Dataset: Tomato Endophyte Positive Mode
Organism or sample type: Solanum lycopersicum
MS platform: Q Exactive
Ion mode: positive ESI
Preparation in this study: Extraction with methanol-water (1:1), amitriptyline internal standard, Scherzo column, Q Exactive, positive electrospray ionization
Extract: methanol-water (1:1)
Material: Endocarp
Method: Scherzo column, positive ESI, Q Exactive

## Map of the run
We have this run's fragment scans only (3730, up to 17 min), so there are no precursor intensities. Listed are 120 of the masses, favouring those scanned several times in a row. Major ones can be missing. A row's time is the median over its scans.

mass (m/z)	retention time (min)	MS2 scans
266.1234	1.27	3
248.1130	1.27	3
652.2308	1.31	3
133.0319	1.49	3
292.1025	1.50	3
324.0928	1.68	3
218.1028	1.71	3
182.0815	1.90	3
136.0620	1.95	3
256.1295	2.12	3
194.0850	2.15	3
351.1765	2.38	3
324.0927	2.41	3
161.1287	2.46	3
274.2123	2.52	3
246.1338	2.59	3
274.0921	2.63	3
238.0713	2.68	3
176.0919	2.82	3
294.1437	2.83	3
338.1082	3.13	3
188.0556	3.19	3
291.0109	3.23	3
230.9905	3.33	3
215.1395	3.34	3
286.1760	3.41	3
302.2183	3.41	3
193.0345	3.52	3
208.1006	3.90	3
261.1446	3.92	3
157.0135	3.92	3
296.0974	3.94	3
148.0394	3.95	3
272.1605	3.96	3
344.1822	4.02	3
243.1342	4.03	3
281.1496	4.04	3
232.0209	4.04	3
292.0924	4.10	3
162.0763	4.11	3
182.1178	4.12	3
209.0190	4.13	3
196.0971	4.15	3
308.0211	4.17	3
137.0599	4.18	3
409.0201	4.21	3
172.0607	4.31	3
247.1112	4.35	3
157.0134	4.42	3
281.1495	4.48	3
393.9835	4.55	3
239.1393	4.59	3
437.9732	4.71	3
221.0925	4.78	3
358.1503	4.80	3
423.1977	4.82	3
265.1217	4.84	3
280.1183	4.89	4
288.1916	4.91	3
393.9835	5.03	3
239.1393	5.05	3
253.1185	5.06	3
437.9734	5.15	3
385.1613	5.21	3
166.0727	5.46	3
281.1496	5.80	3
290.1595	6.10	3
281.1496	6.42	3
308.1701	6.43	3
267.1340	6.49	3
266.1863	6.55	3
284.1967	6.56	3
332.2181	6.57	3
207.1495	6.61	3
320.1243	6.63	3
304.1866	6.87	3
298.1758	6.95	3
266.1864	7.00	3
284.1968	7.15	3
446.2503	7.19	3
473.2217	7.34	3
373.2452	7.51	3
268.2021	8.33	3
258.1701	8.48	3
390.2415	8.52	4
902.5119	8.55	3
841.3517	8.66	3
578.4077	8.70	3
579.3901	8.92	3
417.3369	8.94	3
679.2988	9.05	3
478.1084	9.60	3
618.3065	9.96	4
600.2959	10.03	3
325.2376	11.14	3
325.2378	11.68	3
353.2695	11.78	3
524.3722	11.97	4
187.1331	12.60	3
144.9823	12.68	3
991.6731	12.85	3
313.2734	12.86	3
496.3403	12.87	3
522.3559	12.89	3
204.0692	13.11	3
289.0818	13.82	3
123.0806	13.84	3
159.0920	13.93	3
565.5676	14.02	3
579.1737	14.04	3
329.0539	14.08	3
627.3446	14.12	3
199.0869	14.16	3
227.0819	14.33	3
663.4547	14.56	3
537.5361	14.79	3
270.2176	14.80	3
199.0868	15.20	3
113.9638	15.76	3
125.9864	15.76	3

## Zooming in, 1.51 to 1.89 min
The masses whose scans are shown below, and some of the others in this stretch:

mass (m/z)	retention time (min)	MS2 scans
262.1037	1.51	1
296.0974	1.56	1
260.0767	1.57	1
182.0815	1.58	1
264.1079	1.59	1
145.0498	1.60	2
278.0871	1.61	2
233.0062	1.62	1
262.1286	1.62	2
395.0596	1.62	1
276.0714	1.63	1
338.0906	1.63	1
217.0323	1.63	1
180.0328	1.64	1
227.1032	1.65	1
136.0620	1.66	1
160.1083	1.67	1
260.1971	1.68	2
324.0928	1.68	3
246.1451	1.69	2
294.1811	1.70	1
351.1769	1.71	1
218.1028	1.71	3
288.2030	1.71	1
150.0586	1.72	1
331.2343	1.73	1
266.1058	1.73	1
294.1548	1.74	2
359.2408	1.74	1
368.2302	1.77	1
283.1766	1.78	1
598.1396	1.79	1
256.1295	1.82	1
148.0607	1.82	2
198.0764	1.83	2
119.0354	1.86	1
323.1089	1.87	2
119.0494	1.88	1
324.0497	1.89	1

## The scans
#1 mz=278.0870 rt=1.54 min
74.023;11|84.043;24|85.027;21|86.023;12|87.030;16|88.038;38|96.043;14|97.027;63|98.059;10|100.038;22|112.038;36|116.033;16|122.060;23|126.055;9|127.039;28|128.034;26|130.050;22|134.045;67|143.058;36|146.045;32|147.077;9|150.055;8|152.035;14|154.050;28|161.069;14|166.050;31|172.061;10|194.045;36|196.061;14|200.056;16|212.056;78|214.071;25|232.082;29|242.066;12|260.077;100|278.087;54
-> The ion is C10H16NO8+. Estimated probability 0.98. Class: Carboxylic acids and derivatives.
Peak assignments:
  278.087 precursor
  260.077 C10H14NO7+ (loss of H2O)
  242.066 C10H12NO6+ (loss of 2 H2O)
  232.082 C9H14NO6+ (loss of CH2O2)
  214.071 C9H12NO5+ (loss of CH2O2 + H2O)
  212.056 C9H10NO5+
  200.056 C8H10NO5+ (loss of C2H6O3)
  196.061 C9H10NO4+
  194.045 C9H8NO4+
  172.061 C7H10NO4+
  166.050 C8H8NO3+
  154.050 C7H8NO3+
  152.035 C7H6NO3+
  150.055 C8H8NO2+
  146.045 C5H8NO4+
  134.045 C4H8NO4+
  130.050 C5H8NO3+
  128.034 C5H6NO3+
  127.039 C6H7O3+
  126.055 C6H8NO2+
  122.060 C7H8NO+
  74.023 C2H4NO2+

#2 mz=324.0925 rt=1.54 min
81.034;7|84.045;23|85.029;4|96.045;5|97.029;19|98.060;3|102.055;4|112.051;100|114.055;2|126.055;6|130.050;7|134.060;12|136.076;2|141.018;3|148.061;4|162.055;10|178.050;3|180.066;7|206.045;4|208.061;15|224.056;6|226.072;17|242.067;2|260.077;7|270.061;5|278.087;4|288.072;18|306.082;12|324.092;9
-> Likely formula C11H17NO10 ([M+H]+, ion C11H18NO10+). Estimated probability 0.95. Class: Carboxylic acids and derivatives.
Ranked candidates for C11H17NO10 [M+H]+:
  O=C(O)CCC(NC(=O)C1OC(O)C(O)C(O)C1O)C(=O)O (in silico) 0.12
  O=C(O)C(CCNC(=O)C1OC(O)C(O)C(O)C1O)C(=O)O 0.06
  none of these 0.82
Peak assignments:
  324.092 precursor
  306.082 C11H16NO9+ (loss of H2O)
  288.072 C11H14NO8+ (loss of 2 H2O)
  270.061 C11H12NO7+ (loss of 3 H2O)
  260.077 C10H14NO7+ (loss of CH2O2 + H2O)
  226.072 C10H12NO5+
  224.056 C10H10NO5+
  208.061 C10H10NO4+
  206.045 C10H8NO4+
  180.066 C9H10NO3+
  162.055 C9H8NO2+
  134.060 C8H8NO+
  130.050 C5H8NO3+
  126.055 C6H8NO2+
  102.055 C4H8NO2+
  97.029 C5H5O2+
  96.045 C5H6NO+
  85.029 C4H5O2+
  84.045 C4H6NO+
  81.034 C5H5O+

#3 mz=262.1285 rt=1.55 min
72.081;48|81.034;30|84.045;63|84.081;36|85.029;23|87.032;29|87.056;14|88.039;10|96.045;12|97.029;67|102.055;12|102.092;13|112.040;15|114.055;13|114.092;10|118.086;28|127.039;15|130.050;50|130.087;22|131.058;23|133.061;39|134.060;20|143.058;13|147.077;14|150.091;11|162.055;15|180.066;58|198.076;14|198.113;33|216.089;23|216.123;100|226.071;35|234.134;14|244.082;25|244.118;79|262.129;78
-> The ion is C11H20NO6+. Estimated probability 1.00. Class: Carboxylic acids and derivatives.
Peak assignments:
  262.129 precursor
  244.118 C11H18NO5+ (loss of H2O)
  234.134 C10H20NO5+ (loss of CO)
  216.123 C10H18NO4+ (loss of CH2O2)
  198.113 C10H16NO3+ (loss of CH2O2 + H2O)
  198.076 C9H12NO4+
  180.066 C9H10NO3+
  162.055 C9H8NO2+
  150.091 C9H12NO+
  134.060 C8H8NO+
  130.087 C6H12NO2+
  130.050 C5H8NO3+
  127.039 C6H7O3+
  118.086 C5H12NO2+
  114.092 C6H12NO+
  114.055 C5H8NO2+
  112.040 C5H6NO2+
  102.092 C5H12NO+
  102.055 C4H8NO2+
  97.029 C5H5O2+
  96.045 C5H6NO+
  88.039 C3H6NO2+
  85.029 C4H5O2+
  84.081 C5H10N+
  84.045 C4H6NO+
  81.034 C5H5O+
  72.081 C4H10N+

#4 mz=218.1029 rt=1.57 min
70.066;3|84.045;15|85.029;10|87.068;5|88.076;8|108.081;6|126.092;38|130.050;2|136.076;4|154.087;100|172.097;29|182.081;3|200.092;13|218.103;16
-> Likely formula C9H15NO5 ([M+H]+, ion C9H16NO5+). Estimated probability 0.96. Class: Carboxylic acids and derivatives.
Ranked candidates for C9H15NO5 [M+H]+:
  CC(=O)C(C)NC(CCC(=O)O)C(=O)O (in silico) 0.18
  none of these 0.82
Peak assignments:
  218.103 precursor
  200.092 C9H14NO4+ (loss of H2O)
  172.097 C8H14NO3+ (loss of CH2O2)
  154.087 C8H12NO2+ (loss of CH2O2 + H2O)
  126.092 C7H12NO+ (loss of C2H4O4)
  108.081 C7H10N+
  88.076 C4H10NO+
  85.029 C4H5O2+
  84.045 C4H6NO+

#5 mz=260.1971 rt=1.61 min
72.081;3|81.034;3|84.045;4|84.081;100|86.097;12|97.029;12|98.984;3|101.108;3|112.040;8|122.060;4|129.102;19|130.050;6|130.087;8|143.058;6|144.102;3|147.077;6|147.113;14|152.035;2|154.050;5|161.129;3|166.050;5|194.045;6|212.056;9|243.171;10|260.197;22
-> Tentatively H-Lys-Leu-OH, CC(C)CC(NC(=O)C(N)CCCCN)C(=O)O or a related isomer (C12H25N3O3, [M+H]+). Estimated probability 0.55.
Peak assignments:
  260.197 precursor
  243.171 C12H23N2O3+ (loss of NH3)
  147.113 C6H15N2O2+
  147.077 C5H11N2O3+
  130.087 C6H12NO2+
  130.050 C5H8NO3+
  129.102 C6H13N2O+
  112.040 C5H6NO2+
  97.029 C5H5O2+
  86.097 C5H12N+
  84.081 C5H10N+
  84.045 C4H6NO+

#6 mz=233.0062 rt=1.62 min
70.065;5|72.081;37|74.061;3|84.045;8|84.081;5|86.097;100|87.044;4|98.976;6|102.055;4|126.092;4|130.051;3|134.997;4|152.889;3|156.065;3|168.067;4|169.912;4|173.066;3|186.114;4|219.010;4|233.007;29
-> By mass alone: 84.045 C4H6NO+.

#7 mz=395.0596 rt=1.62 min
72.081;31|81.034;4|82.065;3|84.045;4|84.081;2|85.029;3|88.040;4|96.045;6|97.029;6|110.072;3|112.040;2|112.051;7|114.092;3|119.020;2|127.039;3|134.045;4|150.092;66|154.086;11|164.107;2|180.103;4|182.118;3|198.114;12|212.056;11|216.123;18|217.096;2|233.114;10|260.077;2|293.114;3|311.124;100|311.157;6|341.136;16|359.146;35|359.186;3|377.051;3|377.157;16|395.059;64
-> Best ion formula, uncertain: C15H16NaO11+. A better scan would help confirm this. Much of the strong signal is not assigned to this ion.

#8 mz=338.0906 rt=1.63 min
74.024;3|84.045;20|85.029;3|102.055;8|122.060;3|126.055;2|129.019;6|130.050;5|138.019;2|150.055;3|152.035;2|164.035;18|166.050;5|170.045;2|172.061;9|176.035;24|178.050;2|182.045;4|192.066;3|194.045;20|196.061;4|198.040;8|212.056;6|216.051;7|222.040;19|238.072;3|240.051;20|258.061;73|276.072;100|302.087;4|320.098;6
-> Candidate ion formulas, none certain: C12H20NO8S+, score 0.87. Under C12H20NO8S+: peaks explained: 302.087 C12H16NO8+, 276.072 C10H14NO8+, 258.061 C10H12NO7+, 240.051 C10H10NO6+, 222.040 C10H8NO5+, 216.051 C8H10NO6+, 212.056 C9H10NO5+, 198.040 C8H8NO5+, 194.045 C9H8NO4+, 182.045 C8H8NO4+, 176.035 C9H6NO3+, 172.061 C7H10NO4+, 166.050 C8H8NO3+, 164.035 C8H6NO3+, 130.050 C5H8NO3+, 129.019 C5H5O4+, 102.055 C4H8NO2+, 84.045 C4H6NO+.

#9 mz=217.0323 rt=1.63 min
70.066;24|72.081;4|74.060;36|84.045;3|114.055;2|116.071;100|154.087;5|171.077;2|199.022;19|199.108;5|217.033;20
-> Losses from the precursor: H2O to 199.022.

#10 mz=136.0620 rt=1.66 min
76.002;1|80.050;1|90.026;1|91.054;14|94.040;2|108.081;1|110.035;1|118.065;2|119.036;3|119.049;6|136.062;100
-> The ion is C5H6N5+.

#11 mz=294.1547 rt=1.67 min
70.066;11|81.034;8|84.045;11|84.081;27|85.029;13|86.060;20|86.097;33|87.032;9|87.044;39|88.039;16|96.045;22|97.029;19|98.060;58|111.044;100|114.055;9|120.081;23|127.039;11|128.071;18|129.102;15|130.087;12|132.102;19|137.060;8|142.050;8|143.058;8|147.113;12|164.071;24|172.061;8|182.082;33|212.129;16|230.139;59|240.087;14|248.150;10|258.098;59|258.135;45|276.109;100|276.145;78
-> Best ion formula, uncertain: C12H24NO7+. Estimated probability 0.70.
Ranked candidates for C12H23NO7 [M+H]+:
  CC(C)CC(NC(C=O)C(O)C(O)C(O)CO)C(=O)O 0.10
  CC(C)CC(NCC(=O)C(O)C(O)C(O)CO)C(=O)O 0.04
  none of these 0.86
Peak assignments:
  276.145 C12H22NO6+ (loss of H2O)
  258.135 C12H20NO5+ (loss of 2 H2O)
  248.150 C11H22NO5+ (loss of CH2O2)
  230.139 C11H20NO4+ (loss of CH2O2 + H2O)
  212.129 C11H18NO3+
  182.082 C9H12NO3+
  164.071 C9H10NO2+
  142.050 C6H8NO3+
  137.060 C8H9O2+
  132.102 C6H14NO2+
  130.087 C6H12NO2+
  128.071 C6H10NO2+
  127.039 C6H7O3+
  120.081 C8H10N+
  114.055 C5H8NO2+
  111.044 C6H7O2+
  98.060 C5H8NO+
  97.029 C5H5O2+
  96.045 C5H6NO+
  88.039 C3H6NO2+
  87.044 C4H7O2+
  86.097 C5H12N+
  86.060 C4H8NO+
  85.029 C4H5O2+
  84.081 C5H10N+
  84.045 C4H6NO+
  81.034 C5H5O+
  70.066 C4H8N+

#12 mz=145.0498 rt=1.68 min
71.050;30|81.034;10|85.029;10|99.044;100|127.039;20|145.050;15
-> The ion is C6H9O4+. Estimated probability 1.00.
Peak assignments:
  145.050 precursor
  127.039 C6H7O3+ (loss of H2O)
  99.044 C5H7O2+ (loss of CH2O2)
  85.029 C4H5O2+ (loss of C2H4O2)
  81.034 C5H5O+ (loss of CH2O2 + H2O)
  71.050 C4H7O+ (loss of C2H2O3)

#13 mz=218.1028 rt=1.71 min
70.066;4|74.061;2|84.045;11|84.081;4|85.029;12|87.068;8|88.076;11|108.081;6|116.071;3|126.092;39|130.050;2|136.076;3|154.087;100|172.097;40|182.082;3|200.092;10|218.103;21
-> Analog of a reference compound (CC(NC(CCC(=O)O)C(=O)O)C(=O)O); mass difference -1.9793, +CH2 -O. Likely C9H15NO5, observed as [M+H]+. The scaffold is a hypothesis.
Peak assignments:
  218.103 precursor
  200.092 C9H14NO4+ (loss of H2O)
  182.082 C9H12NO3+ (loss of 2 H2O)
  172.097 C8H14NO3+ (loss of CH2O2)
  154.087 C8H12NO2+ (loss of CH2O2 + H2O)
  126.092 C7H12NO+ (loss of C2H4O4)
  108.081 C7H10N+
  88.076 C4H10NO+
  85.029 C4H5O2+
  84.045 C4H6NO+

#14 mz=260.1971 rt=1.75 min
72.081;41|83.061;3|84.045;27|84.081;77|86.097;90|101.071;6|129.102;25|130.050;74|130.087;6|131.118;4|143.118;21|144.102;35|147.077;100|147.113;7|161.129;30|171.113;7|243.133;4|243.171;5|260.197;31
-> Likely formula C12H25N3O3 ([M+H]+, ion C12H26N3O3+). Estimated probability 0.97.
Peak assignments:
  260.197 precursor
  243.171 C12H23N2O3+ (loss of NH3)
  171.113 C8H15N2O2+ (loss of C4H11NO)
  161.129 C7H17N2O2+ (loss of C5H9NO)
  147.113 C6H15N2O2+
  147.077 C5H11N2O3+
  144.102 C7H14NO2+
  143.118 C7H15N2O+
  130.087 C6H12NO2+
  130.050 C5H8NO3+
  129.102 C6H13N2O+
  101.071 C4H9N2O+
  86.097 C5H12N+
  84.081 C5H10N+
  84.045 C4H6NO+
  72.081 C4H10N+

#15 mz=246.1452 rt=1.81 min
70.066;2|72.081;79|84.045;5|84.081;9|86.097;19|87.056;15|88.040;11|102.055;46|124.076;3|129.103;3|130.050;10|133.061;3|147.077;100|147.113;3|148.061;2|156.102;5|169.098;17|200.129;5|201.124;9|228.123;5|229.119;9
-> Likely formula C10H19N3O4 ([M+H]+, ion C10H20N3O4+). Estimated probability 0.99. Class: Carboxylic acids and derivatives.
Ranked candidates for C10H19N3O4 [M+H]+:
  H-Val-Gln-OH, CC(C)C(N)C(=O)NC(CCC(N)=O)C(=O)O 0.10
  COC(=O)C(CC(N)=O)NC(=O)C(N)C(C)C (in silico) 0.03
  none of these 0.87
Peak assignments:
  229.119 C10H17N2O4+ (loss of NH3)
  201.124 C9H17N2O3+ (loss of CH3NO)
  169.098 C8H13N2O2+ (loss of C2H7NO2)
  156.102 C8H14NO2+ (loss of C2H6N2O2)
  147.077 C5H11N2O3+ (loss of C5H9NO)
  130.050 C5H8NO3+
  102.055 C4H8NO2+
  88.040 C3H6NO2+
  87.056 C3H7N2O+
  86.097 C5H12N+
  84.081 C5H10N+
  84.045 C4H6NO+
  72.081 C4H10N+

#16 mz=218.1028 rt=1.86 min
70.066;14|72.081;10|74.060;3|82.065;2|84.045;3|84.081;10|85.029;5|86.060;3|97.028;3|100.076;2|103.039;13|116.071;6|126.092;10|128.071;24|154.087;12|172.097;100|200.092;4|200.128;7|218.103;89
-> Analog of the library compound (O=C(O)C1CCCN1CC(O)C(O)CO); mass difference -2.0157, -H2. Formula C9H15NO5, [M+H]+. The link is tentative.
Peak assignments:
  218.103 precursor
  200.092 C9H14NO4+ (loss of H2O)
  172.097 C8H14NO3+ (loss of CH2O2)
  154.087 C8H12NO2+ (loss of CH2O2 + H2O)
  128.071 C6H10NO2+ (loss of C3H6O3)
  116.071 C5H10NO2+
  100.076 C5H10NO+
  85.029 C4H5O2+
  84.081 C5H10N+
  82.065 C5H8N+
  70.066 C4H8N+

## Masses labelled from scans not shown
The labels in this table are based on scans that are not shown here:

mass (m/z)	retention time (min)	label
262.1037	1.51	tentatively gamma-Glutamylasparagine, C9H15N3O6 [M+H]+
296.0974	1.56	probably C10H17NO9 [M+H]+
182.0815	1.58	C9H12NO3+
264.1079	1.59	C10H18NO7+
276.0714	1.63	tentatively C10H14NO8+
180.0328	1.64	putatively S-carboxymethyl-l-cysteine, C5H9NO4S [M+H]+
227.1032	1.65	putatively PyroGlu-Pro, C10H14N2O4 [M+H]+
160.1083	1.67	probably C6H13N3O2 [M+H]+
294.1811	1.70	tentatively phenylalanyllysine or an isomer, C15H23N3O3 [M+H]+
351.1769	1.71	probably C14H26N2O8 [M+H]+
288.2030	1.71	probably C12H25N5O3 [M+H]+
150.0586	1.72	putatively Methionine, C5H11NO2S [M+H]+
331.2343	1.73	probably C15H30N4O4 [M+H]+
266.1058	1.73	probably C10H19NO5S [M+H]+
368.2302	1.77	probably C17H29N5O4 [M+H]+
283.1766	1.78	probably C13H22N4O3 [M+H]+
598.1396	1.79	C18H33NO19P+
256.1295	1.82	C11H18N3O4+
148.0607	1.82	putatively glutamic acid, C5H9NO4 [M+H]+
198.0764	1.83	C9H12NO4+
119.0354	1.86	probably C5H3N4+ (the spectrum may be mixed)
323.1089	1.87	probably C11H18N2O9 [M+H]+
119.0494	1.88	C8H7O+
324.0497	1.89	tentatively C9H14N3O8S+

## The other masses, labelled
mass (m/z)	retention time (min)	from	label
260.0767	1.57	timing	probably [M+H-2H2O]+ of the molecule that gives 296.0974 (C10H17NO9)
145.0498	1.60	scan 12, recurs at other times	C6H9O4+ (perhaps background, or a peak's tail)
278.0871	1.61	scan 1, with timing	probably [M+H-H2O]+ of the molecule that gives 296.0974 (C10H17NO9)
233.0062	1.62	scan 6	no label
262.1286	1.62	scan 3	C11H20NO6+
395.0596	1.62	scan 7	tentatively C15H16NaO11+ (the spectrum may be mixed)
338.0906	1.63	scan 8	no label
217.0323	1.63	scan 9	no label
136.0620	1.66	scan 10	probably C5H6N5+
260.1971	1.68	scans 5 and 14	tentatively H-Lys-Leu-OH or an isomer, C12H25N3O3 [M+H]+
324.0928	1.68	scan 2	probably C11H17NO10 [M+H]+
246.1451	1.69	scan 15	probably C10H19N3O4 [M+H]+
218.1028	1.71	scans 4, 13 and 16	probably C9H15NO5 [M+H]+
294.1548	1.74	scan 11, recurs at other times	tentatively C12H24NO7+ (perhaps background, or a peak's tail)
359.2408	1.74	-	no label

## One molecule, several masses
- At 1.56 min, 3 masses probably come from one molecule, C10H17NO9: 296.0974 [M+H]+, 278.0871 [M+H-H2O]+ and 260.0767 [M+H-2H2O]+.